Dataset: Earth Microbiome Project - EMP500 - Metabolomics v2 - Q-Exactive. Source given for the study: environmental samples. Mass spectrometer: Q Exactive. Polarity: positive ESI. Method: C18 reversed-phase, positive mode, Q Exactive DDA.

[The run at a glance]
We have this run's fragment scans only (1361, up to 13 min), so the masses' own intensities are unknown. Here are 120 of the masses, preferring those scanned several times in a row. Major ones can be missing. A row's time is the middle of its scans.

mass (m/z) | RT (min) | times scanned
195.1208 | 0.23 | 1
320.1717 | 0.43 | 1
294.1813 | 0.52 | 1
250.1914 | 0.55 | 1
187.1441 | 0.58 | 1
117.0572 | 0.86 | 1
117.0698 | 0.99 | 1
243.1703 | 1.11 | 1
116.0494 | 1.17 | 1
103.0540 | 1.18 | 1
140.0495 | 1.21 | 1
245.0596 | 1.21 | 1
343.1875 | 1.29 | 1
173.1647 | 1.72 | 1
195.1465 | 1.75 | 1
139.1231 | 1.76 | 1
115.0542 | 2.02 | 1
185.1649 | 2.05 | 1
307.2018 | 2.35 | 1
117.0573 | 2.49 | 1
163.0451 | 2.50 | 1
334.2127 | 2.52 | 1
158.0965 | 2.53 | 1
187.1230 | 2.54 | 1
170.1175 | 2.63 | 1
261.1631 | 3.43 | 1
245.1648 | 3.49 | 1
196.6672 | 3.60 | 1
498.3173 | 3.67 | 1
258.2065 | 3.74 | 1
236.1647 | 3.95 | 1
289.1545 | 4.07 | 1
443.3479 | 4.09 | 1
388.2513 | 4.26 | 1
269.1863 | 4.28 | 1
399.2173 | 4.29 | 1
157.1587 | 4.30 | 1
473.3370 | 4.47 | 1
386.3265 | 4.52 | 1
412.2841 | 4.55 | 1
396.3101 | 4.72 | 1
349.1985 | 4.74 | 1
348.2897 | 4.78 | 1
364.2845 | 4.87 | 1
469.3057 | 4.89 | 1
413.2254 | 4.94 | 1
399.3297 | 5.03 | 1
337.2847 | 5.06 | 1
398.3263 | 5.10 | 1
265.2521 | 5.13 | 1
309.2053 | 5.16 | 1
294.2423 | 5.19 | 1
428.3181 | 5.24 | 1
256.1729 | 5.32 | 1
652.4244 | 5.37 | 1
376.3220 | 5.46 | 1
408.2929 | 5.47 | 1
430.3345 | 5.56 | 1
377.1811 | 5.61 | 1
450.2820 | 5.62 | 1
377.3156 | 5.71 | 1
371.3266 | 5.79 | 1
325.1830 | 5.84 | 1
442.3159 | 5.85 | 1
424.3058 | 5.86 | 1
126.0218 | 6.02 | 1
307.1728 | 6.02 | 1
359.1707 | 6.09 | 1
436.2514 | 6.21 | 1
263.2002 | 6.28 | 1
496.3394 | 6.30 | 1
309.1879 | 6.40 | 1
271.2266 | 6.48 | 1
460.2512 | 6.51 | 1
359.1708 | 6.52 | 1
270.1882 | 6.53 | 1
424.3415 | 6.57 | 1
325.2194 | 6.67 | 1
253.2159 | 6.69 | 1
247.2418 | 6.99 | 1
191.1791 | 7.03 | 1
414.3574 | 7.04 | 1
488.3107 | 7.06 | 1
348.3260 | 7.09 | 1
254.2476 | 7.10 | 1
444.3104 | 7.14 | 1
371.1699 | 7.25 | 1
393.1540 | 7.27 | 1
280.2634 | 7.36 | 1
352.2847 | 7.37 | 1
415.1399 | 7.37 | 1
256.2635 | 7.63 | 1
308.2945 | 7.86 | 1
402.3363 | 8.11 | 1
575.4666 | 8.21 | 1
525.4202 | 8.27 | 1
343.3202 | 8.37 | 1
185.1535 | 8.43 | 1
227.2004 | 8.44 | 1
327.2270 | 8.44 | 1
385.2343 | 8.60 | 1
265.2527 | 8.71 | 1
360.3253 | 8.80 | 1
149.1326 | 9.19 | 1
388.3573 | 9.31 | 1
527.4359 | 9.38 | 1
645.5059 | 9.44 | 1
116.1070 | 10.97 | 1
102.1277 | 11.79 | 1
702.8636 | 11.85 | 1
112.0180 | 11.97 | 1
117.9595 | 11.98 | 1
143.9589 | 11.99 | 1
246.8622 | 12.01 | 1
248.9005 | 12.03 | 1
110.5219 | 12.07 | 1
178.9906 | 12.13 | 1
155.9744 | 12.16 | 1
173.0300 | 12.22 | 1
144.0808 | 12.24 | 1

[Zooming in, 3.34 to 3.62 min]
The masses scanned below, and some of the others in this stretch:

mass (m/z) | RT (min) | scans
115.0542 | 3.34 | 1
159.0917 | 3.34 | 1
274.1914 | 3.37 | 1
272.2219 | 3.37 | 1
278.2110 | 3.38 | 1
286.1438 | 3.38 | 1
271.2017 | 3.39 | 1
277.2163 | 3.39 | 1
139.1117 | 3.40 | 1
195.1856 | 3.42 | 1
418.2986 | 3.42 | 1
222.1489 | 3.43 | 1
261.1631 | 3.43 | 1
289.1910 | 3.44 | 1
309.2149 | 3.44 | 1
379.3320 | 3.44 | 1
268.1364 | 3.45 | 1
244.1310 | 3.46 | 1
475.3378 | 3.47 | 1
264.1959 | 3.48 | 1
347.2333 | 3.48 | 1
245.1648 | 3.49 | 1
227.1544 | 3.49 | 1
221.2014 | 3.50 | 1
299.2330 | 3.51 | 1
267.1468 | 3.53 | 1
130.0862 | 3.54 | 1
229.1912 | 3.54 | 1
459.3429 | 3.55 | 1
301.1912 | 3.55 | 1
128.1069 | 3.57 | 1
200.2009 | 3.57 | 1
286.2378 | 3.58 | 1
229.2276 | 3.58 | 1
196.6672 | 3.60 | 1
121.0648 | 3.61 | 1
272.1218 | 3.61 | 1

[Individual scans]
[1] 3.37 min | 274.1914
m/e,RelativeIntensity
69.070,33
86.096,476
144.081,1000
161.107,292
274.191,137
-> C16H24N3O+; most likely C16H23N3O as [M+H]+. No structure assigned. Confidence 0.92.
Peaks: 86.096 = C5H12N+; 144.081 = C10H10N+; 161.107 = C10H13N2+; 274.191 = C16H24N3O+ (precursor)
Possible structures for C16H23N3O [M+H]+ (probability): 2-amino-N-[2-(1H-indol-3-yl)ethyl]-3-methylpentanamide, CCC(C)C(N)C(=O)NCCc1c[nH]c2ccccc12 0.14; N-[2-(1H-indol-3-yl)ethyl]-2-(2-methylpropylamino)acetamide, CC(C)CNCC(=O)NCCc1c[nH]c2ccccc12 0.07; 2-amino-N-[2-(1H-indol-3-yl)ethyl]-4-methylpentanamide, CC(C)CC(N)C(=O)NCCc1c[nH]c2ccccc12 (in silico) 0.06; 2-amino-N-[2-(1H-indol-3-yl)ethyl]hexanamide, CCCCC(N)C(=O)NCCc1c[nH]c2ccccc12 0.06; 2-amino-N-[2-(1H-indol-3-yl)ethyl]-3,3-dimethylbutanamide, CC(C)(C)C(N)C(=O)NCCc1c[nH]c2ccccc12 0.04; not listed 0.63

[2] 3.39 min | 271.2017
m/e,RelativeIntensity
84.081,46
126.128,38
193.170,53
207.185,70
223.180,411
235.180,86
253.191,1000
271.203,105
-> C14H27N2O3+; most likely C14H26N2O3 as [M+H]+. No structure assigned. Confidence 0.74.
Peaks: 84.081 = C5H10N+; 193.170 = C12H21N2+; 207.185 = C13H23N2+; 223.180 = C13H23N2O+; 235.180 = C14H23N2O+; 253.191 = C14H25N2O2+; 271.203 = C14H27N2O3+ (precursor)

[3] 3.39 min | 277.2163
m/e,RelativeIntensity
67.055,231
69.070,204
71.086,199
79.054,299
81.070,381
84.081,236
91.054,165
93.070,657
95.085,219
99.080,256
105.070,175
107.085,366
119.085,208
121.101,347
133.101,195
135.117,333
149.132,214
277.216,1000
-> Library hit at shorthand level: FA 18:4 | C18H28O2 | [M+H]+.
Peaks: 67.055 = C5H7+; 69.070 = C5H9+; 71.086 = C5H11+; 79.054 = C6H7+; 81.070 = C6H9+; 91.054 = C7H7+; 93.070 = C7H9+; 95.085 = C7H11+; 99.080 = C6H11O+; 105.070 = C8H9+; 107.085 = C8H11+; 119.085 = C9H11+; 121.101 = C9H13+; 133.101 = C10H13+; 135.117 = C10H15+; 149.132 = C11H17+; 277.216 = C18H29O2+ (precursor)

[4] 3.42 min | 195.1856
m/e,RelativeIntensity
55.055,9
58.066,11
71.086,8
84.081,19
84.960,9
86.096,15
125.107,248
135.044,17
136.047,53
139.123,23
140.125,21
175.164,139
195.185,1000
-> Ion formula probably C12H23N2+. Confidence 0.78.
Peaks: 58.066 = C3H8N+; 84.081 = C5H10N+; 86.096 = C5H12N+; 125.107 = C7H13N2+; 139.123 = C8H15N2+; 195.185 = C12H23N2+ (precursor)

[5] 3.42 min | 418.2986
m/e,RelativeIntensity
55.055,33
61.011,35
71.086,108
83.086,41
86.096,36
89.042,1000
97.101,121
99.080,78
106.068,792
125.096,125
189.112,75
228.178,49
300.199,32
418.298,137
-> C22H44NO4S+; most likely C22H43NO4S as [M+H]+. No structure assigned. Confidence 0.76.
Peaks: 71.086 = C5H11+; 83.086 = C6H11+; 89.042 = C4H9S+; 97.101 = C7H13+; 99.080 = C6H11O+; 106.068 = C4H12NS+; 125.096 = C8H13O+; 189.112 = C9H17O4+; 228.178 = C13H26NS+; 418.298 = C22H44NO4S+ (precursor)

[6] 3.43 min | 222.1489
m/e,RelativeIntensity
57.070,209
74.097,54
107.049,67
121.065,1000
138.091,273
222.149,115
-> [M+H]+ of C5:0 Tyramine (C13H19NO2); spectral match. CCCCC(=O)NCCc1ccc(O)cc1 Isomers are not excluded.
Peaks: 57.070 = C4H9+ (piece *CCCC); 121.065 = C8H9O+ (piece *CCc1ccc(O)cc1); 138.091 = C8H12NO+ (piece *NCCc1ccc(O)cc1); 222.149 = C13H20NO2+ (precursor)

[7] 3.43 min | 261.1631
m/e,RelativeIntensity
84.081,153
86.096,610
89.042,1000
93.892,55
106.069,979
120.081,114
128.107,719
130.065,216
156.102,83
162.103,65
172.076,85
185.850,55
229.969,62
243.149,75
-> C12H25N2O2S+; most likely C12H24N2O2S as [M+H]+. No structure assigned. Confidence 0.99. Likely class: Carboxylic acids and derivatives.
Peaks: 84.081 = C5H10N+; 86.096 = C5H12N+; 89.042 = C4H9S+; 106.069 = C4H12NS+; 120.081 = C8H10N+; 128.107 = C7H14NO+; 130.065 = C9H8N+; 156.102 = C8H14NO2+
Possible structures for C12H24N2O2S [M+H]+ (probability): CSCCCNC(=O)C(CC(C)C)NC(C)=O (in silico) 0.10; CCC(C)C(NC(C)=O)C(=O)NCCCSC (in silico) 0.10; not listed 0.80

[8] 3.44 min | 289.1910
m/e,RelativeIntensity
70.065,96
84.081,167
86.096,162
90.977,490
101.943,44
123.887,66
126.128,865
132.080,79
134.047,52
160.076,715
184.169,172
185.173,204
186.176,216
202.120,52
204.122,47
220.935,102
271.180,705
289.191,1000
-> C17H25N2O2+; most likely C17H24N2O2 as [M+H]+. No structure assigned. Confidence 0.85.
Peaks: 70.065 = C4H8N+; 84.081 = C5H10N+; 86.096 = C5H12N+; 126.128 = C8H16N+; 132.080 = C9H10N+; 160.076 = C10H10NO+; 184.169 = C11H22NO+; 271.180 = C17H23N2O+; 289.191 = C17H25N2O2+ (precursor)

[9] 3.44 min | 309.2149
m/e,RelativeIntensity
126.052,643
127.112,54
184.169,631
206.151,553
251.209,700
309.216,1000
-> [M+Na]+ of C15H30N2O3, probably carboxymethyl-dimethyl-[3-(octanoylamino)propyl]azanium, CCCCCCCC(=O)NCCC[N+](C)(C)CC(=O)[O-]. Confidence 0.71.
Peaks: 126.052 = C4H9NNaO2+; 127.112 = C8H15O+ (piece *C(=O)CCCCCCC); 184.169 = C11H22NO+ (piece *CCCNC(=O)CCCCCCC); 206.151 = C11H21NNaO+; 251.209 = C13H28N2NaO+ (piece *[N+](C)(C)CCCNC(=O)CCCCCCC); 309.216 = C15H30N2NaO3+ (precursor)
Possible structures for C15H30N2O3 [M+Na]+ (probability): carboxymethyl-dimethyl-[3-(octanoylamino)propyl]azanium, CCCCCCCC(=O)NCCC[N+](C)(C)CC(=O)[O-] 0.71; not listed 0.29

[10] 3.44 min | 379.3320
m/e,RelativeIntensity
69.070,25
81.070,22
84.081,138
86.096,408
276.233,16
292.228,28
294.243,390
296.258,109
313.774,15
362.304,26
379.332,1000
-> The ion is C23H43N2O2+. Confidence 0.97.
Peaks: 69.070 = C5H9+; 81.070 = C6H9+; 84.081 = C5H10N+; 86.096 = C5H12N+; 292.228 = C18H30NO2+; 294.243 = C18H32NO2+; 296.258 = C18H34NO2+; 379.332 = C23H43N2O2+ (precursor)

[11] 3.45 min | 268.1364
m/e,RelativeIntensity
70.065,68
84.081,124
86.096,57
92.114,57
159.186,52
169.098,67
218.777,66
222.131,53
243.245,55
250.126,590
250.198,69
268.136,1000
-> Ion formula probably C14H22NO2S+. Confidence 0.69.
Peaks: 70.065 = C4H8N+; 84.081 = C5H10N+; 86.096 = C5H12N+; 222.131 = C13H20NS+; 250.126 = C14H20NOS+; 268.136 = C14H22NO2S+ (precursor)

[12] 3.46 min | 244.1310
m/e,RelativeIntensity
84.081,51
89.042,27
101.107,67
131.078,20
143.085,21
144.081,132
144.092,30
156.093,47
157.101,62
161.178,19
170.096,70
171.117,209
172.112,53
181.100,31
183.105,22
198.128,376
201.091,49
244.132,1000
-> Appears at about the same time as scan 6, and together they fit one molecule, C13H19NO2, as [M+H]+ there and [M+Na]+ here. So this ion is probably C13H19NNaO2+.
Peaks: 84.081 = C5H10N+; 143.085 = C11H11+; 144.081 = C10H10N+; 156.093 = C12H12+•; 157.101 = C12H13+; 170.096 = C12H12N+; 171.117 = C13H15+; 172.112 = C12H14N+; 244.132 = C13H19NNaO2+ (precursor)

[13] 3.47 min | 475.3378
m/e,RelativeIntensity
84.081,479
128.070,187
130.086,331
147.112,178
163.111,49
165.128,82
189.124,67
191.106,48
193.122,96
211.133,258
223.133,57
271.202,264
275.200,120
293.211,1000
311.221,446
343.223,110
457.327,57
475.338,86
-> Ion formula probably C24H47N2O7+. Confidence 0.59.
Peaks: 84.081 = C5H10N+; 128.070 = C6H10NO2+; 130.086 = C6H12NO2+; 147.112 = C6H15N2O2+; 163.111 = C11H15O+; 165.128 = C11H17O+; 191.106 = C12H15O2+; 193.122 = C12H17O2+; 211.133 = C12H19O3+; 223.133 = C13H19O3+; 271.202 = C14H27N2O3+; 311.221 = C18H31O4+; 343.223 = C17H31N2O5+; 457.327 = C24H45N2O6+; 475.338 = C24H47N2O7+ (precursor)

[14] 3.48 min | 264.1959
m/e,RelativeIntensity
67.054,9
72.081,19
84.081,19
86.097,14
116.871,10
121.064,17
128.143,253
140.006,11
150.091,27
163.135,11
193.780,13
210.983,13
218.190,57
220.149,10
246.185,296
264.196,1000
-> C16H26NO2+; most likely C16H25NO2 as [M+H]+. No structure assigned. Confidence 0.79.
Peaks: 72.081 = C4H10N+; 84.081 = C5H10N+; 86.097 = C5H12N+; 121.064 = C8H9O+; 128.143 = C8H18N+; 150.091 = C9H12NO+; 218.190 = C15H24N+; 246.185 = C16H24NO+; 264.196 = C16H26NO2+ (precursor)

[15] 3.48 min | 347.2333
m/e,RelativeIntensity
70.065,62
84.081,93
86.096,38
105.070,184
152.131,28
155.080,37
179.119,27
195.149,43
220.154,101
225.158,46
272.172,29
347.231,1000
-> By mass alone: 105.070 C8H9+, 86.096 C5H12N+, 84.081 C5H10N+, 70.065 C4H8N+. Commonly read as 86.096 (leucine or isoleucine immonium), 84.081 (lysine or pipecolate immonium), 70.065 (proline immonium), though other structures fit. No formula scored well. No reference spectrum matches.

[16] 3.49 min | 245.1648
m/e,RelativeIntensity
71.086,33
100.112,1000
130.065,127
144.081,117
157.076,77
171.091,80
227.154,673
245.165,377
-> Tentatively 1-(1H-indol-3-yl)-2-(3-methylbutylamino)ethanone, CC(C)CCNCC(=O)c1c[nH]c2ccccc12 or a related isomer (C15H20N2O, [M+H]+). Confidence 0.51.
Peaks: 100.112 = C6H14N+; 130.065 = C9H8N+; 144.081 = C10H10N+; 157.076 = C10H9N2+; 171.091 = C11H11N2+; 227.154 = C15H19N2+; 245.165 = C15H21N2O+ (precursor)
Possible structures for C15H20N2O [M+H]+ (probability): 1-(1H-indol-3-yl)-2-(3-methylbutylamino)ethanone, CC(C)CCNCC(=O)c1c[nH]c2ccccc12 0.38; 1-(1H-indol-3-yl)-2-(pentylamino)ethanone, CCCCCNCC(=O)c1c[nH]c2ccccc12 0.19; not listed 0.43

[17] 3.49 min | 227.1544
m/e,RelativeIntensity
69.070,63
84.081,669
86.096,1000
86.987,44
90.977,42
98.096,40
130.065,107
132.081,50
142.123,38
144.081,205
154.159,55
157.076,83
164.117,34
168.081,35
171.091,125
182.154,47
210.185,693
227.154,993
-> The ion is C15H19N2+. Confidence 0.96.
Peaks: 69.070 = C5H9+; 84.081 = C5H10N+; 86.096 = C5H12N+; 130.065 = C9H8N+; 132.081 = C9H10N+; 144.081 = C10H10N+; 157.076 = C10H9N2+; 171.091 = C11H11N2+; 227.154 = C15H19N2+ (precursor)

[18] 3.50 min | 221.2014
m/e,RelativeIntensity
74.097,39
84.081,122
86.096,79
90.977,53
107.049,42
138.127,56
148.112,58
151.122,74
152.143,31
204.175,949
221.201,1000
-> C14H25N2+; most likely C14H24N2 as [M+H]+. No structure assigned. Confidence 0.93.
Peaks: 74.097 = C4H12N+; 84.081 = C5H10N+; 86.096 = C5H12N+; 138.127 = C9H16N+; 148.112 = C10H14N+; 151.122 = C9H15N2+; 204.175 = C14H22N+; 221.201 = C14H25N2+ (precursor)

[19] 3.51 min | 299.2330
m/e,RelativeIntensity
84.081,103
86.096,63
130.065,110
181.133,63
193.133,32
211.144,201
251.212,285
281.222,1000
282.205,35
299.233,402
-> Ion formula probably C16H31N2O3+. Confidence 0.85.
Peaks: 84.081 = C5H10N+; 86.096 = C5H12N+; 130.065 = C9H8N+; 181.133 = C10H17N2O+; 211.144 = C11H19N2O2+; 251.212 = C15H27N2O+; 281.222 = C16H29N2O2+; 299.233 = C16H31N2O3+ (precursor)

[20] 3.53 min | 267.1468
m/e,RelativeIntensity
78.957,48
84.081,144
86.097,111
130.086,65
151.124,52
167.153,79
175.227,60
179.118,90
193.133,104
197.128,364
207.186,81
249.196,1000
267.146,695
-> Elutes with scan 16, and the two masses fit one molecule, C15H20N2O, as [M+H]+ there and [M+Na]+ here. Going by this scan only: The ion is C12H24KN2O2+. Another ion of the same compound would help confirm this.

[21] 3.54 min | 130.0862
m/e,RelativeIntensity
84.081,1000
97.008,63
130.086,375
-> The ion is C6H12NO2+. Confidence 1.00.
Peaks: 84.081 = C5H10N+; 130.086 = C6H12NO2+ (precursor)

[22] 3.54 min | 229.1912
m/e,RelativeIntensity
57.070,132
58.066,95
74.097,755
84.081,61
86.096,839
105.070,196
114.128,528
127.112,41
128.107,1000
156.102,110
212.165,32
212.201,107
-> The ion is C12H25N2O2+. Confidence 0.97.
Peaks: 57.070 = C4H9+; 58.066 = C3H8N+; 74.097 = C4H12N+; 84.081 = C5H10N+; 86.096 = C5H12N+; 105.070 = C8H9+; 114.128 = C7H16N+; 127.112 = C8H15O+; 128.107 = C7H14NO+; 156.102 = C8H14NO2+

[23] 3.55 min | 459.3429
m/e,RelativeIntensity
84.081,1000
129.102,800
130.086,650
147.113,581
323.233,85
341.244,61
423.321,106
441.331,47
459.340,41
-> C24H47N2O6+; most likely C24H46N2O6 as [M+H]+. No structure assigned. Confidence 0.99. Likely class: Carboxylic acids and derivatives.
Peaks: 84.081 = C5H10N+; 129.102 = C6H13N2O+; 130.086 = C6H12NO2+; 147.113 = C6H15N2O2+; 341.244 = C18H33N2O4+; 423.321 = C24H43N2O4+; 441.331 = C24H45N2O5+; 459.340 = C24H47N2O6+ (precursor)

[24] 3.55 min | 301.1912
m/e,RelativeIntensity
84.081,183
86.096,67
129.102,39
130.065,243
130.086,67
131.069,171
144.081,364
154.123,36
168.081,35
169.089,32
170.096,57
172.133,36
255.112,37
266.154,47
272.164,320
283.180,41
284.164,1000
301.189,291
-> The ion is C18H25N2O2+. Confidence 0.92.
Peaks: 84.081 = C5H10N+; 86.096 = C5H12N+; 130.065 = C9H8N+; 130.086 = C6H12NO2+; 144.081 = C10H10N+; 170.096 = C12H12N+; 266.154 = C18H20NO+; 272.164 = C17H22NO2+; 283.180 = C18H23N2O+; 284.164 = C18H22NO2+; 301.189 = C18H25N2O2+ (precursor)

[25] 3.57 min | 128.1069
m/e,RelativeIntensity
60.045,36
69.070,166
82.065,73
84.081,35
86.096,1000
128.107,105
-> The ion is C7H14NO+. Possibly formed in the source. Confidence 0.99.
Peaks: 69.070 = C5H9+; 82.065 = C5H8N+; 86.096 = C5H12N+; 128.107 = C7H14NO+ (precursor)

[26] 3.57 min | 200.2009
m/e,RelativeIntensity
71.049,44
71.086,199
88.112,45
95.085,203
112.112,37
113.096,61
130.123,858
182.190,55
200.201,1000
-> C12H26NO+; most likely C12H25NO as [M+H]+. No structure assigned. Confidence 0.94.
Peaks: 71.049 = C4H7O+; 71.086 = C5H11+; 88.112 = C5H14N+; 95.085 = C7H11+; 112.112 = C7H14N+; 113.096 = C7H13O+; 130.123 = C7H16NO+; 182.190 = C12H24N+; 200.201 = C12H26NO+ (precursor)

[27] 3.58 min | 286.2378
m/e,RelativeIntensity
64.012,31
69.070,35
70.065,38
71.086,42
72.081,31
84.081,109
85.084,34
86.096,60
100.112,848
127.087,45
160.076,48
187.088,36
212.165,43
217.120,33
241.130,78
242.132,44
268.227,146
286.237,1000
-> The ion is C16H32NO3+. Confidence 0.99.
Peaks: 69.070 = C5H9+; 70.065 = C4H8N+; 71.086 = C5H11+; 84.081 = C5H10N+; 86.096 = C5H12N+; 100.112 = C6H14N+; 212.165 = C12H22NO2+; 268.227 = C16H30NO2+; 286.237 = C16H32NO3+ (precursor)

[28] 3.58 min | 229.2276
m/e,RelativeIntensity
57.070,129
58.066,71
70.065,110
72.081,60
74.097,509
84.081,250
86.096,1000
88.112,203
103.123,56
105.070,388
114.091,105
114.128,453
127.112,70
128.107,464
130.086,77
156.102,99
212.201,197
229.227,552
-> C13H29N2O+; most likely C13H28N2O as [M+H]+. No structure assigned. Confidence 0.82.
Peaks: 57.070 = C4H9+; 58.066 = C3H8N+; 70.065 = C4H8N+; 72.081 = C4H10N+; 74.097 = C4H12N+; 84.081 = C5H10N+; 86.096 = C5H12N+; 88.112 = C5H14N+; 103.123 = C5H15N2+; 105.070 = C8H9+; 114.091 = C6H12NO+; 114.128 = C7H16N+; 127.112 = C8H15O+; 128.107 = C7H14NO+; 212.201 = C13H26NO+; 229.227 = C13H29N2O+ (precursor)
Possible structures for C13H28N2O [M+H]+ (probability): N-(5-aminopentyl)octanamide, CCCCCCCC(=O)NCCCCCN (in silico) 0.13; N-(4-aminobutyl)nonanamide, CCCCCCCCC(=O)NCCCCN (in silico) 0.04; not listed 0.83

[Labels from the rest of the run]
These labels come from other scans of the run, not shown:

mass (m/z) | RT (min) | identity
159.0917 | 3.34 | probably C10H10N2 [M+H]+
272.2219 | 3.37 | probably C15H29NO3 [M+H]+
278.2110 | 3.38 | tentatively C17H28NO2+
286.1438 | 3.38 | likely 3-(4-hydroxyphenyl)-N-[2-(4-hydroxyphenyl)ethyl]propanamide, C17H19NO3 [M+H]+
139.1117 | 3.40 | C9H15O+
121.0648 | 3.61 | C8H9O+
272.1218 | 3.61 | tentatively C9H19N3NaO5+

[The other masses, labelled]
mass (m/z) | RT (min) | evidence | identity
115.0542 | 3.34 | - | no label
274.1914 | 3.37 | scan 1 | probably C16H23N3O [M+H]+
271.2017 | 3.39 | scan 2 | probably C14H26N2O3 [M+H]+
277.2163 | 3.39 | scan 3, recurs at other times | putatively FA 18:4, C18H28O2 [M+H]+ (perhaps background, or a peak's tail)
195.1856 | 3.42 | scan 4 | tentatively C12H23N2+
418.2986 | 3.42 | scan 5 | probably C22H43NO4S [M+H]+
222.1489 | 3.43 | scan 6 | putatively C5:0 Tyramine, C13H19NO2 [M+H]+
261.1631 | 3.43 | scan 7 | probably C12H24N2O2S [M+H]+
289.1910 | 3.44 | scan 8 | probably C17H24N2O2 [M+H]+
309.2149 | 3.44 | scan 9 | likely carboxymethyl-dimethyl-[3-(octanoylamino)propyl]azanium, C15H30N2O3 [M+Na]+, usually a lab contaminant
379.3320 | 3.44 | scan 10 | C23H43N2O2+
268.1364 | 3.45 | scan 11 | tentatively C14H22NO2S+
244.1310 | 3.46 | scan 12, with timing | probably [M+Na]+ of the molecule that gives 222.1489 (putatively C5:0 Tyramine)
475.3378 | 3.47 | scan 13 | tentatively C24H47N2O7+
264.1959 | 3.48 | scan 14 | probably C16H25NO2 [M+H]+
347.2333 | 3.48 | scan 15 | no label
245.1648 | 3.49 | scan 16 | tentatively 1-(1H-indol-3-yl)-2-(3-methylbutylamino)ethanone or an isomer, C15H20N2O [M+H]+
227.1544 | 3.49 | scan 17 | C15H19N2+
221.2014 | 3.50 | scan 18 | probably C14H24N2 [M+H]+
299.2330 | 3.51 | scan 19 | tentatively C16H31N2O3+
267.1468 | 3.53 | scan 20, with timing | probably C12H24KN2O2+, though it may just be [M+Na]+ of the molecule that gives 245.1648 (C15H20N2O)
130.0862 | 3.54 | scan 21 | C6H12NO2+
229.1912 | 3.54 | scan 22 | C12H25N2O2+
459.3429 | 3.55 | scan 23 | probably C24H46N2O6 [M+H]+
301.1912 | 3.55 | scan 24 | C18H25N2O2+
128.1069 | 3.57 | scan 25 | C7H14NO+
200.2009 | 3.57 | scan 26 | probably C12H25NO [M+H]+
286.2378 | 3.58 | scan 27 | C16H32NO3+
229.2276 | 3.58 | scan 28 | probably C13H28N2O [M+H]+
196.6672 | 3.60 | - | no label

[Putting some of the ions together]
- At 3.43 min, 2 masses probably come from one molecule, putatively C5:0 Tyramine (C13H19NO2): 222.1489 [M+H]+ and 244.1310 [M+Na]+.